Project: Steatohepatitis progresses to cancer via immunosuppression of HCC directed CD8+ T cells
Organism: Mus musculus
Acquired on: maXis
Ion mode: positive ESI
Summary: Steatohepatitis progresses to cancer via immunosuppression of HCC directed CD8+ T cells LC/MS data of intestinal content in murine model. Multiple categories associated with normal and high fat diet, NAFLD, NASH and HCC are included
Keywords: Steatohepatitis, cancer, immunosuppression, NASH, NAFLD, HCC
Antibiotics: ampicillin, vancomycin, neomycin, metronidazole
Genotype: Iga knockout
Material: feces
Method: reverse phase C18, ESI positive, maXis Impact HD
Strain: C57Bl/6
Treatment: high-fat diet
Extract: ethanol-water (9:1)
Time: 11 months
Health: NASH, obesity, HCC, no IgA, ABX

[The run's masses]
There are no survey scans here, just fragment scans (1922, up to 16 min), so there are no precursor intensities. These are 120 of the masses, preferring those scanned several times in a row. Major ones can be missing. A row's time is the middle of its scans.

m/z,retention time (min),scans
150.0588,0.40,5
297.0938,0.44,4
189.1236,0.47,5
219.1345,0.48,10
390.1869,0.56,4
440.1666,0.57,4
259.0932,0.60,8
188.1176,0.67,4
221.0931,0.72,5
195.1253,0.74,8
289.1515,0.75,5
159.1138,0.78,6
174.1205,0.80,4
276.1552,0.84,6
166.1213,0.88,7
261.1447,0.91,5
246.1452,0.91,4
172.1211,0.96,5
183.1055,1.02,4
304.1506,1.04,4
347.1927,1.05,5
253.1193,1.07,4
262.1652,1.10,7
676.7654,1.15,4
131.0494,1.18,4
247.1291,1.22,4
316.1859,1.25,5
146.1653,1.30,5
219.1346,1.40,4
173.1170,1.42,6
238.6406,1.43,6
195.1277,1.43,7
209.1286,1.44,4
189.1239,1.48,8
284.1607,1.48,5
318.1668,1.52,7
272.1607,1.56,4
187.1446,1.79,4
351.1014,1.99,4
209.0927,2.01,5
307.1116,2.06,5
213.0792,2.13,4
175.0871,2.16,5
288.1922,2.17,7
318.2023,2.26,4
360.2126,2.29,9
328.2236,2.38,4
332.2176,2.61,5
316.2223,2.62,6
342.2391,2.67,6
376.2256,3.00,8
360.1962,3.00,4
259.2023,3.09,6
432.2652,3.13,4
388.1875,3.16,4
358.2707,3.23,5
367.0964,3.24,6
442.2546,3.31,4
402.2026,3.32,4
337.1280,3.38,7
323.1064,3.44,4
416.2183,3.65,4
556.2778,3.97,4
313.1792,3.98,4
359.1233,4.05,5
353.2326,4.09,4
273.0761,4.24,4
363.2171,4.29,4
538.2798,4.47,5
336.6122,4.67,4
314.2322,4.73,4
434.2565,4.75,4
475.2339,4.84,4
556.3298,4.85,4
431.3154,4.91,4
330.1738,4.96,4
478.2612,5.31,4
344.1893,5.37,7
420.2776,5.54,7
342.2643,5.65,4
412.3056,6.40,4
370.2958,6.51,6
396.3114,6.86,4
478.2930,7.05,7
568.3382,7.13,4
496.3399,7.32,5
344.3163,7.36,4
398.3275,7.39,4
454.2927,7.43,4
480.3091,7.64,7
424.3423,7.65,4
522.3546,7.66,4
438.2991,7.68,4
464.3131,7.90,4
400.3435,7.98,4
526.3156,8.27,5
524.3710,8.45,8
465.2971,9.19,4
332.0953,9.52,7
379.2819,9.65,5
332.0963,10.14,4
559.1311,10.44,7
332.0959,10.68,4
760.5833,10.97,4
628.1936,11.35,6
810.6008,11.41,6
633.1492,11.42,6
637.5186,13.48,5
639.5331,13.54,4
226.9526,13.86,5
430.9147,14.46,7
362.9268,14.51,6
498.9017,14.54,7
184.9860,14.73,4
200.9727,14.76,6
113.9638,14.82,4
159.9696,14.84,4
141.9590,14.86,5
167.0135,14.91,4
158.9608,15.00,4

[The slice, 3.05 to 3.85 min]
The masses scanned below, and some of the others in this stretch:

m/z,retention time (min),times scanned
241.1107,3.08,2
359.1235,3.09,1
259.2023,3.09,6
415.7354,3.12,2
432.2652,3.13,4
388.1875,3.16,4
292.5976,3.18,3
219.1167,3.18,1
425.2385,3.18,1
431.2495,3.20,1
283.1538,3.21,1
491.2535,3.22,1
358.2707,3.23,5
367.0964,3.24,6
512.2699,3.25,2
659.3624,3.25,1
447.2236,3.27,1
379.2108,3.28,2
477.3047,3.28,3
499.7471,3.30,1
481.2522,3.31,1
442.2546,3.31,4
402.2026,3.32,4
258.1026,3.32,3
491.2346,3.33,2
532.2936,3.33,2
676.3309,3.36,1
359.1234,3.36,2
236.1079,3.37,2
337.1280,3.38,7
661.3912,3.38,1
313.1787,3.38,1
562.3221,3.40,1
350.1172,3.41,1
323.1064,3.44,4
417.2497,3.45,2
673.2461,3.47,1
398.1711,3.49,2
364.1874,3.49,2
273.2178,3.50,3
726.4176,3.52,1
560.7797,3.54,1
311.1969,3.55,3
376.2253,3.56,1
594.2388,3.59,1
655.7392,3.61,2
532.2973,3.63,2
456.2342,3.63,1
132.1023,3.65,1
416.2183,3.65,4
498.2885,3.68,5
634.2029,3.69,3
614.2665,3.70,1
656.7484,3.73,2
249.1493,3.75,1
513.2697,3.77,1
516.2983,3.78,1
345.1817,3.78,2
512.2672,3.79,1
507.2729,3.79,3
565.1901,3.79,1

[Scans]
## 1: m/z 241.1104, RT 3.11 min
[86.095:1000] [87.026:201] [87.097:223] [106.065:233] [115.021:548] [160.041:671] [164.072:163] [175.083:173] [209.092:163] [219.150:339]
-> By mass alone: 86.095 C5H12N+. Commonly read as 86.095 (leucine or isoleucine immonium), though other structures fit. No formula scored well. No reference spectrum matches.

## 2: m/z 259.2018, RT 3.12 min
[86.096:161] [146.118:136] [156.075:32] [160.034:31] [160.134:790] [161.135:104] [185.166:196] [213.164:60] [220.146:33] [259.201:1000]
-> Ion C13H27N2O3+, likely [M+H]+ of C13H26N2O3; structure open. Likely class: Carboxylic acids and derivatives. A better scan would help confirm this.
Fragment ions: 259.201: C13H27N2O3+ (precursor); 185.166: C10H21N2O+ (C3H6O2 lost); 160.134: C8H18NO2+ (C5H9NO lost); 146.118: C7H16NO2+; 86.096: C5H12N+
Candidates for C13H26N2O3 [M+H]+, with the chance of each: Leu-leu-ome, COC(=O)C(CC(C)C)NC(=O)C(N)CC(C)C (0.14); CCC(C)C(NC(=O)C(N)CC(C)C)C(=O)OC (in silico) (0.04); methyl 2-(3-isopentylureido)-3-methylpentanoate, CCC(C)C(NC(=O)NCCC(C)C)C(=O)OC (0.03); other (0.79)

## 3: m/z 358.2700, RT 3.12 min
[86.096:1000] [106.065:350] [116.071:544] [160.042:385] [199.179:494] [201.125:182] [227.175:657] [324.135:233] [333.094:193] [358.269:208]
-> Ion C18H36N3O4+, likely [M+H]+ of C18H35N3O4; structure open. A better scan would help confirm this.
Fragment ions: 358.269: C18H36N3O4+ (precursor); 227.175: C12H23N2O2+; 201.125: C9H17N2O3+; 199.179: C11H23N2O+; 116.071: C5H10NO2+; 106.065: C7H8N+; 86.096: C5H12N+

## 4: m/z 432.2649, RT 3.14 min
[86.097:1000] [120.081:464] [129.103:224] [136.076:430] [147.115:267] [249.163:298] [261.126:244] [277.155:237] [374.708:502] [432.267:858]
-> By mass alone: 86.097 C5H12N+. Commonly read as 86.097 (leucine or isoleucine immonium), though other structures fit. No formula scored well. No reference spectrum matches.

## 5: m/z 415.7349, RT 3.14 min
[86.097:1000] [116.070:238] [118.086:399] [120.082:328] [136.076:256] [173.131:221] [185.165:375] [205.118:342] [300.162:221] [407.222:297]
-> By mass alone: 118.086 C5H12NO2+, 116.070 C5H10NO2+, 86.097 C5H12N+. Commonly read as 86.097 (leucine or isoleucine immonium), though other structures fit. No formula scored well. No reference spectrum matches.

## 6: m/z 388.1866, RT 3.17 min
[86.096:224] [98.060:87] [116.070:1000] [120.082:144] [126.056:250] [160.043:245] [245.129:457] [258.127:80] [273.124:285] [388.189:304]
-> Ion C20H26N3O5+, likely [M+H]+ of C20H25N3O5; structure open. Likely class: Carboxylic acids and derivatives.
Fragment ions: 388.189: C20H26N3O5+ (precursor); 273.124: C15H17N2O3+; 258.127: C19H16N+; 245.129: C14H17N2O2+; 126.056: C6H8NO2+; 120.082: C8H10N+; 116.070: C5H10NO2+; 98.060: C5H8NO+; 86.096: C5H12N+

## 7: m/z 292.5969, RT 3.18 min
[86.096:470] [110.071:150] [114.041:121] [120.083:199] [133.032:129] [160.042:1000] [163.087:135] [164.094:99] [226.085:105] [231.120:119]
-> By mass alone: 86.096 C5H12N+. Commonly read as 86.096 (leucine or isoleucine immonium), though other structures fit. No formula scored well. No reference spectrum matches.

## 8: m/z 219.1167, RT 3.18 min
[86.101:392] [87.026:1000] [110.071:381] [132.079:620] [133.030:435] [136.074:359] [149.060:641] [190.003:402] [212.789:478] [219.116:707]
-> No formula scored well. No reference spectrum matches.

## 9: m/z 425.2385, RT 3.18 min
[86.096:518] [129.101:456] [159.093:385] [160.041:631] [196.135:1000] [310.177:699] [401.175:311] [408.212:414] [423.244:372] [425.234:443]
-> Mass differences fit NH3 to 408.212. By mass alone: 86.096 C5H12N+. Commonly read as 86.096 (leucine or isoleucine immonium), though other structures fit. Tentative formulas, best first: C20H33N4O6+ 0.46. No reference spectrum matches.

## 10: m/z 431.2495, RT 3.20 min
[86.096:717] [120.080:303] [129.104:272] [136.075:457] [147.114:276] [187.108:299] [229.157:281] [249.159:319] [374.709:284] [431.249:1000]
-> Best ion formula, uncertain: C19H35N4O7+. The call may need more than this one scan.
Fragment ions: 431.249: C19H35N4O7+ (precursor); 249.159: C14H21N2O2+; 187.108: C8H15N2O3+; 147.114: C6H15N2O2+; 136.075: C8H10NO+; 120.080: C8H10N+; 86.096: C5H12N+

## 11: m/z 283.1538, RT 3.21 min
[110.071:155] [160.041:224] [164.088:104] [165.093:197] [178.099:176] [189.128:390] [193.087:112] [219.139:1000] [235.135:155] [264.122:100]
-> Ion C15H23O5+, likely [M+H]+ of C15H22O5; structure open.
Fragment ions: 219.139: C14H19O2+ (CH2O2 + H2O lost); 193.087: C11H13O3+ (C4H10O2 lost); 189.128: C13H17O+ (C2H6O4 lost)

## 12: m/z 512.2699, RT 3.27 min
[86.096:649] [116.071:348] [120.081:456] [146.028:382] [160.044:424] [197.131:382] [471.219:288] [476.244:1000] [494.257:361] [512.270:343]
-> Best ion formula, uncertain: C26H42NO7S+. A better scan would help confirm this.
Fragment ions: 512.270: C26H42NO7S+ (precursor); 494.257: C26H40NO6S+ (H2O lost); 476.244: C26H38NO5S+ (2 H2O lost); 197.131: C15H17+; 160.044: C6H10NO2S+; 146.028: C5H8NO2S+; 120.081: C8H10N+; 116.071: C5H10NO2+; 86.096: C5H12N+

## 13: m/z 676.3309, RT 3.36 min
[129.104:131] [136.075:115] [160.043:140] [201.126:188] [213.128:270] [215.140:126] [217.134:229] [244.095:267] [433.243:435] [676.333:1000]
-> By mass alone: 129.104 C6H13N2O+. No formula scored well. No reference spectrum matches.

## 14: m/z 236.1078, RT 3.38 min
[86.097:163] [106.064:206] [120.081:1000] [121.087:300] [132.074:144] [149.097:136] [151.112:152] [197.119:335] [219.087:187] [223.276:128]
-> By mass alone: 86.097 C5H12N+. Commonly read as 86.097 (leucine or isoleucine immonium), though other structures fit. No formula scored well. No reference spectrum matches.

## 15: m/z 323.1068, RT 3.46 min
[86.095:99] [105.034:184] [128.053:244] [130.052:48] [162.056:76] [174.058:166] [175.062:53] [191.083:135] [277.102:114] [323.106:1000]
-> Best ion formula, uncertain: C15H19N2O4S+.
Fragment ions: 323.106: C15H19N2O4S+ (precursor); 277.102: C14H17N2O2S+ (CH2O2 lost); 174.058: C7H12NO2S+; 162.056: C9H8NO2+; 130.052: C5H8NO3+; 128.053: C6H10NS+; 105.034: C7H5O+; 86.095: C5H12N+
Candidates for C15H18N2O4S [M+H]+, with the chance of each: CC1(C)SC(CNC(=O)C(=O)c2ccccc2)NC1C(=O)O (in silico) (0.06); CC1(C)SC(C(C=O)NC(=O)c2ccccc2)NC1C(=O)O (in silico) (0.05); other (0.89)

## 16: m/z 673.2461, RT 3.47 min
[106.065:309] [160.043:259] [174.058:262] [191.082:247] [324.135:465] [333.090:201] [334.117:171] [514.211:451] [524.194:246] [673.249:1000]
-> Best ion formula, uncertain: C31H41N6O7S2+.
Fragment ions: 673.249: C31H41N6O7S2+ (precursor); 191.082: C10H11N2O2+; 174.058: C7H12NO2S+; 160.043: C6H10NO2S+; 106.065: C7H8N+
Candidates for C31H40N6O7S2 [M+H]+, with the chance of each: CC1(C)SC(CNC(=O)C(NC(=O)C(NC(=O)C(N)c2ccccc2)C2NC(C(=O)O)C(C)(C)S2)c2ccccc2)NC1C(=O)O (0.15); CC1(C)CNC(CN(C(=O)O)C(=O)C(NC(=O)C(NC(=O)C(N)c2ccccc2)C2NC(C(=O)O)C(C)(C)S2)c2ccccc2)S1 (in silico) (0.08); CN(C(=O)C(NC(=O)C(NC(=O)C(N)c1ccccc1)C1NC(C(=O)O)C(C)(C)S1)c1ccccc1)C1NC(C(=O)O)C(C)(C)S1 (0.03); other (0.74)

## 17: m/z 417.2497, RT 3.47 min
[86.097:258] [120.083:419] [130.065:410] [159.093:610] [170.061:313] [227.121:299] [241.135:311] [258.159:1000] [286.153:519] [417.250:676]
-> Best ion formula, uncertain: C22H33N4O4+.
Fragment ions: 417.250: C22H33N4O4+ (precursor); 286.153: C16H20N3O2+; 258.159: C15H20N3O+; 241.135: C15H17N2O+; 170.061: C11H8NO+; 159.093: C10H11N2+; 130.065: C9H8N+; 86.097: C5H12N+
Candidates for C22H32N4O4 [M+H]+, with the chance of each: CC(C)CC(NC(=O)C(NC(=O)C(N)Cc1c[nH]c2ccccc12)C(C)C)C(=O)O (0.10); CCC(C)C(NC(=O)C(Cc1c[nH]c2ccccc12)NC(=O)C(N)C(C)C)C(=O)O (0.09); CC(C)CC(NC(=O)C(Cc1c[nH]c2ccccc12)NC(=O)C(N)C(C)C)C(=O)O (0.06); other (0.75)

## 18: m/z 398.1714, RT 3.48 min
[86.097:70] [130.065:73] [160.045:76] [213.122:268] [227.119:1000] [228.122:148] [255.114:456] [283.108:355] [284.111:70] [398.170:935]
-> Ion C21H24N3O5+, likely [M+H]+ of C21H23N3O5; structure open.
Fragment ions: 398.170: C21H24N3O5+ (precursor); 283.108: C16H15N2O3+; 227.119: C14H15N2O+; 213.122: C10H17N2O3+; 130.065: C9H8N+; 86.097: C5H12N+
Candidates for C21H23N3O5 [M+H]+, with the chance of each: O=C(Cc1c[nH]c2ccccc12)C(=O)N1CCCC1C(=O)N1CCCC1C(=O)O (in silico) (0.21); other (0.79)

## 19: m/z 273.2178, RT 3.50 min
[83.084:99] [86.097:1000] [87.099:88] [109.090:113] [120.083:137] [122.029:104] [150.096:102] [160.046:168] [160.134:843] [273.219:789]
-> Ion C14H29N2O3+, likely [M+H]+ of C14H28N2O3; structure open. A better scan would help confirm this.
Fragment ions: 273.219: C14H29N2O3+ (precursor); 160.134: C8H18NO2+; 86.097: C5H12N+; 83.084: C6H11+

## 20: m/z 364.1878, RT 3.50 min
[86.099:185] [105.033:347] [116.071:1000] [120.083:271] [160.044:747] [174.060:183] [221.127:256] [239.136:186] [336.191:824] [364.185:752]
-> Best ion formula, uncertain: C18H26N3O5+. A better scan would help confirm this.
Fragment ions: 364.185: C18H26N3O5+ (precursor); 336.191: C17H26N3O4+ (CO lost); 221.127: C12H17N2O2+; 116.071: C5H10NO2+; 105.033: C7H5O+

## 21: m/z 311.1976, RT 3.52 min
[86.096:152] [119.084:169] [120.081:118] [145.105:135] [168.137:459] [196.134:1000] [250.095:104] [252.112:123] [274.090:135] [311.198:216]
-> Ion C16H27N2O4+, likely [M+H]+ of C16H26N2O4; structure open. A better scan would help confirm this.
Fragment ions: 311.198: C16H27N2O4+ (precursor); 196.134: C11H18NO2+; 168.137: C10H18NO+; 120.081: C8H10N+; 119.084: C9H11+; 86.096: C5H12N+

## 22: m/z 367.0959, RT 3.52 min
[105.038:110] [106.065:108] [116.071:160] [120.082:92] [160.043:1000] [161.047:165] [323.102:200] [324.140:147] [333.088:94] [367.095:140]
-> Ion C16H19N2O6S+, likely [M+H]+ of C16H18N2O6S; structure open. A better scan would help confirm this.
Fragment ions: 367.095: C16H19N2O6S+ (precursor); 323.102: C15H19N2O4S+ (CO2 lost); 160.043: C6H10NO2S+; 120.082: C8H10N+; 116.071: C5H10NO2+; 106.065: C7H8N+; 105.038: C4H9OS+
Candidates for C16H18N2O6S [M+H]+, with the chance of each: CC1(C)SC(C(NC(=O)C(=O)c2ccccc2)C(=O)O)NC1C(=O)O (in silico) (0.14); CC1(C)SC(C(=O)C(NC(=O)c2ccccc2)C(=O)O)NC1C(=O)O (in silico) (0.06); other (0.80)

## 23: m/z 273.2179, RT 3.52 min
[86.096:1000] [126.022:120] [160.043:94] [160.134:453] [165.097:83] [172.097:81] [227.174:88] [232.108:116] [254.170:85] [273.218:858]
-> Ion C14H29N2O3+, likely [M+H]+ of C14H28N2O3; structure open. A better scan would help confirm this.
Fragment ions: 273.218: C14H29N2O3+ (precursor); 227.174: C12H23N2O2+ (C2H6O lost); 172.097: C8H14NO3+; 160.134: C8H18NO2+; 86.096: C5H12N+

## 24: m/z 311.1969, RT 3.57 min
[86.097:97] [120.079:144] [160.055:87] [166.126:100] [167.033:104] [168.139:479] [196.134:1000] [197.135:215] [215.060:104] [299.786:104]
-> Ion C16H27N2O4+, likely [M+H]+ of C16H26N2O4; structure open. A better scan would help confirm this.
Fragment ions: 196.134: C11H18NO2+; 168.139: C10H18NO+; 167.033: C8H7O4+; 120.079: C8H10N+; 86.097: C5H12N+

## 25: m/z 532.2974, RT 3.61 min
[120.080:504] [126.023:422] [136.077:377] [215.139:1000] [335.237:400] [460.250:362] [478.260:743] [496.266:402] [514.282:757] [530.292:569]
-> Best ion formula, uncertain: C26H46NO8S+. A better scan would help confirm this.
Fragment ions: 514.282: C26H44NO7S+ (H2O lost); 478.260: C26H40NO5S+ (3 H2O lost); 460.250: C26H38NO4S+; 136.077: C8H10NO+; 126.023: C2H8NO3S+; 120.080: C8H10N+
Candidates for C26H45NO8S [M+H]+, with the chance of each: CCC12CCC(O)CC1C(O)C(O)C1C3CCC(C(C)CCC(=O)NCCS(=O)(=O)O)C3C(O)CC12 (0.13); CC(CCC(=O)NCCS(=O)(=O)O)C1CCC2C3C(O)CC4C(O)C(O)CCC4(C)C3CC(O)C12C (0.07); CC(CCC(=O)NCCS(=O)(=O)O)C1CCC2(O)C3C(O)CC4CC(O)CC(O)C4(C)C3CCC12C (0.05); CC(CC(O)C(=O)NCCS(=O)(=O)O)C1CC(O)C2C3C(O)CC4CC(O)CCC4(C)C3CCC12C (0.03); other (0.72)

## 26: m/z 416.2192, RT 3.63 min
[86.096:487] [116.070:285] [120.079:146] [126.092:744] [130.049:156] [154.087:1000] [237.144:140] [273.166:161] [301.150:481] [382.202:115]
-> Ion C22H30N3O5+, likely [M+H]+ of C22H29N3O5; structure open. A better scan would help confirm this.
Fragment ions: 273.166: C21H21+; 237.144: C9H21N2O5+; 154.087: C8H12NO2+; 130.049: C5H8NO3+; 126.092: C7H12NO+; 120.079: C8H10N+; 116.070: C5H10NO2+; 86.096: C5H12N+
Candidates for C22H29N3O5 [M+H]+, with the chance of each: CCC(=O)N1CCCC1C(=O)NC(Cc1ccccc1)C(=O)N1CCCC1C(=O)O (in silico) (0.10); other (0.90)

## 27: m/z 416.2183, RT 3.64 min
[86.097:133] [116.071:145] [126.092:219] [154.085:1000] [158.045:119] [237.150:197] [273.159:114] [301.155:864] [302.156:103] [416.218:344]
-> Ion C22H30N3O5+, likely [M+H]+ of C22H29N3O5; structure open. A better scan would help confirm this.
Fragment ions: 416.218: C22H30N3O5+ (precursor); 301.155: C17H21N2O3+; 273.159: C16H21N2O2+; 237.150: C14H21O3+; 158.045: C6H8NO4+; 154.085: C8H12NO2+; 126.092: C7H12NO+; 116.071: C5H10NO2+; 86.097: C5H12N+

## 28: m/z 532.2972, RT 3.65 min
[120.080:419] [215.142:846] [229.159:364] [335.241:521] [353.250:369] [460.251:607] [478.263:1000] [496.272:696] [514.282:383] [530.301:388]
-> Best ion formula, uncertain: C26H46NO8S+. A better scan would help confirm this.
Fragment ions: 514.282: C26H44NO7S+ (H2O lost); 496.272: C26H42NO6S+ (2 H2O lost); 478.263: C26H40NO5S+ (3 H2O lost); 460.251: C26H38NO4S+; 229.159: C16H21O+; 215.142: C15H19O+; 120.080: C8H10N+
Candidates for C26H45NO8S [M+H]+, with the chance of each: CC(CCC(=O)NCCS(=O)(=O)O)C1CCC2C3C(O)CC4C(O)C(O)CCC4(C)C3CC(O)C12C (0.11); CCC12CCC(O)CC1C(O)C(O)C1C3CCC(C(C)CCC(=O)NCCS(=O)(=O)O)C3C(O)CC12 (0.11); CC(CCC(=O)NCCS(=O)(=O)O)C1CCC2(O)C3C(O)CC4CC(O)CC(O)C4(C)C3CCC12C (0.04); CC(CC(O)C(=O)NCCS(=O)(=O)O)C1CC(O)C2C3C(O)CC4CC(O)CCC4(C)C3CCC12C (0.03); other (0.71)

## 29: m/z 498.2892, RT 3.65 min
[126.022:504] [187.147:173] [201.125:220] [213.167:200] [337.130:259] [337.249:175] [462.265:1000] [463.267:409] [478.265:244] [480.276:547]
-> [M+H-H2O]+ of C26H45NO7S; a weak lead is Taurocholic acid, CC(CCC(=O)NCCS(=O)(=O)O)C1CCC2C3C(O)CC4CC(O)CCC4(C)C3CC(O)C12C or something close to it. Likely class: Steroids and steroid derivatives.
Fragment ions: 480.276: C26H42NO5S+ (H2O lost); 462.265: C26H40NO4S+ (2 H2O lost); 337.249: C24H33O+; 213.167: C13H25S+; 187.147: C14H19+; 126.022: C2H8NO3S+

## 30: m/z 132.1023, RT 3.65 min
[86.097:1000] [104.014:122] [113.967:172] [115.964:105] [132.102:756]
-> Ion C6H14NO2+, likely [M+H]+ of C6H13NO2; structure open. Likely class: Carboxylic acids and derivatives.
Fragment ions: 132.102: C6H14NO2+ (precursor); 86.097: C5H12N+ (CH2O2 lost)

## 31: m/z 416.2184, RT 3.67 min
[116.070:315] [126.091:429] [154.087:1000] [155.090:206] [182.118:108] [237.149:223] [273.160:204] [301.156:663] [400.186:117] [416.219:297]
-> Ion C22H30N3O5+, likely [M+H]+ of C22H29N3O5; structure open. A better scan would help confirm this.
Fragment ions: 416.219: C22H30N3O5+ (precursor); 400.186: C21H26N3O5+ (CH4 lost); 301.156: C17H21N2O3+; 273.160: C16H21N2O2+; 237.149: C14H21O3+; 182.118: C10H16NO2+; 154.087: C8H12NO2+; 126.091: C7H12NO+; 116.070: C5H10NO2+

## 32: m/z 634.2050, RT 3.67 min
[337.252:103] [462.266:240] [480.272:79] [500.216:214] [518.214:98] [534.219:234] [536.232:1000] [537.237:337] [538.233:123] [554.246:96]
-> Mass differences fit H3PO4 to 536.232. No formula scored well. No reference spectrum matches.

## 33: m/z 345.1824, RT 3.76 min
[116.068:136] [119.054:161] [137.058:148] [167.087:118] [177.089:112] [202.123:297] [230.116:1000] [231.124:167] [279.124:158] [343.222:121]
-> Best ion formula, uncertain: C19H25N2O4+. A better scan would help confirm this.
Fragment ions: 230.116: C14H16NO2+; 202.123: C13H16NO+; 177.089: C11H13O2+; 167.087: C13H11+; 137.058: C8H9O2+
Candidates for C19H24N2O4 [M+H]+, with the chance of each: CC(C)C(NC(=O)C=Cc1ccccc1)C(=O)N1CCCC1C(=O)O (0.12); O=C(O)C1CCCN1C(=O)C1CCCN1C(=O)CCc1ccccc1 (in silico) (0.05); other (0.83)

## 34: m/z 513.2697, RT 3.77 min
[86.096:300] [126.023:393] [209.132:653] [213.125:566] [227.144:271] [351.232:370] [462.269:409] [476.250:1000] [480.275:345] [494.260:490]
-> The ion is C26H42NO7S+. Likely class: Steroids and steroid derivatives. The selected precursor is its M+1 isotope peak.

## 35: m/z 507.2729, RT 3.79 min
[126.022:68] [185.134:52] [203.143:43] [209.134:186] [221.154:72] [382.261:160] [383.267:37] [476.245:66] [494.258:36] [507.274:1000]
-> No formula scored well. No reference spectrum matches.

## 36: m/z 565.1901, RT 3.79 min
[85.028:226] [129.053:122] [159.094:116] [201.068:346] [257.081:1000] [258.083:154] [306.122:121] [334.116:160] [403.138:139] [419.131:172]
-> Mass differences fit C6H10O4 to 419.131, C6H10O5 to 403.138. No formula scored well. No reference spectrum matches.

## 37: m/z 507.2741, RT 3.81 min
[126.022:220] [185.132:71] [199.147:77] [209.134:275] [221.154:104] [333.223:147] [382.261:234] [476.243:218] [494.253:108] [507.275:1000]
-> No formula scored well. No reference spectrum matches.

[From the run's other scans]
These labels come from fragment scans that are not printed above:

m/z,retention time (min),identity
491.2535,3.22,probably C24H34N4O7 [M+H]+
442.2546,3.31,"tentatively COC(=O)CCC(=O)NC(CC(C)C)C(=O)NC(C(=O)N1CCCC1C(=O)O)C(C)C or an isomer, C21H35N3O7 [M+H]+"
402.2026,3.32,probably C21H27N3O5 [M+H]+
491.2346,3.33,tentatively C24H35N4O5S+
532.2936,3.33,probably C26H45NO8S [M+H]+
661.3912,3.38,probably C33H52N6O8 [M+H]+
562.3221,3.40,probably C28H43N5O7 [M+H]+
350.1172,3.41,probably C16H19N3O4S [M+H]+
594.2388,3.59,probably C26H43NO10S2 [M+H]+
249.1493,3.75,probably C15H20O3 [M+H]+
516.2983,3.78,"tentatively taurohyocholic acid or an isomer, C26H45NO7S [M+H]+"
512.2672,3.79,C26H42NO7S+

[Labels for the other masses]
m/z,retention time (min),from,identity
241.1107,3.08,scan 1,unassigned
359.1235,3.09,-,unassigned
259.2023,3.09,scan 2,probably C13H26N2O3 [M+H]+
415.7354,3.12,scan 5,unassigned
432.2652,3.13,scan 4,unassigned
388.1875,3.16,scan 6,probably C20H25N3O5 [M+H]+
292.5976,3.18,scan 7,unassigned
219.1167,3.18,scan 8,unassigned
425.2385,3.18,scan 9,unassigned
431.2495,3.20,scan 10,tentatively C19H35N4O7+
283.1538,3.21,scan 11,probably C15H22O5 [M+H]+
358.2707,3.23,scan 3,probably C18H35N3O4 [M+H]+
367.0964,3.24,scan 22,probably C16H18N2O6S [M+H]+
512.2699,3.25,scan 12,tentatively C26H42NO7S+
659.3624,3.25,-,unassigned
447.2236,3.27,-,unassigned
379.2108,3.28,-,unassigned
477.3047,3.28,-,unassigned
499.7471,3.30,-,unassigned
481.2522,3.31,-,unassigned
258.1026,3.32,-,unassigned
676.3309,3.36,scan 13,unassigned
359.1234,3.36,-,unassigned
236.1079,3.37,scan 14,unassigned
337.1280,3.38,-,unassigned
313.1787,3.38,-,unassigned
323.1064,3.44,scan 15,tentatively C15H19N2O4S+
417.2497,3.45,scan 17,tentatively C22H33N4O4+
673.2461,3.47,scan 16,tentatively C31H41N6O7S2+
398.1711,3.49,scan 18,probably C21H23N3O5 [M+H]+
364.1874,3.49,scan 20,tentatively C18H26N3O5+
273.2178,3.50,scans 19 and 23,probably C14H28N2O3 [M+H]+
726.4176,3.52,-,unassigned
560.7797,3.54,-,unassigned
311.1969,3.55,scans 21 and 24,probably C16H26N2O4 [M+H]+
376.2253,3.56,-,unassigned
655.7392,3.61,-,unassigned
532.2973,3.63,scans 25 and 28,tentatively C26H46NO8S+
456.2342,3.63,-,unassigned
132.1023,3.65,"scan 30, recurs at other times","probably C6H13NO2 [M+H]+ (perhaps background, or a peak's tail)"
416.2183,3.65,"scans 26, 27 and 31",probably C22H29N3O5 [M+H]+
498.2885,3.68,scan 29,"tentatively Taurocholic acid or an isomer, C26H45NO7S [M+H-H2O]+"
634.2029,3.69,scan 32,unassigned
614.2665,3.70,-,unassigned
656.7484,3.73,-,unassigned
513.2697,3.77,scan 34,perhaps an isotope peak of C26H42NO7S+
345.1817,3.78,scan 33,tentatively C19H25N2O4+
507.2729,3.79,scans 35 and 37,unassigned
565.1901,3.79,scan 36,unassigned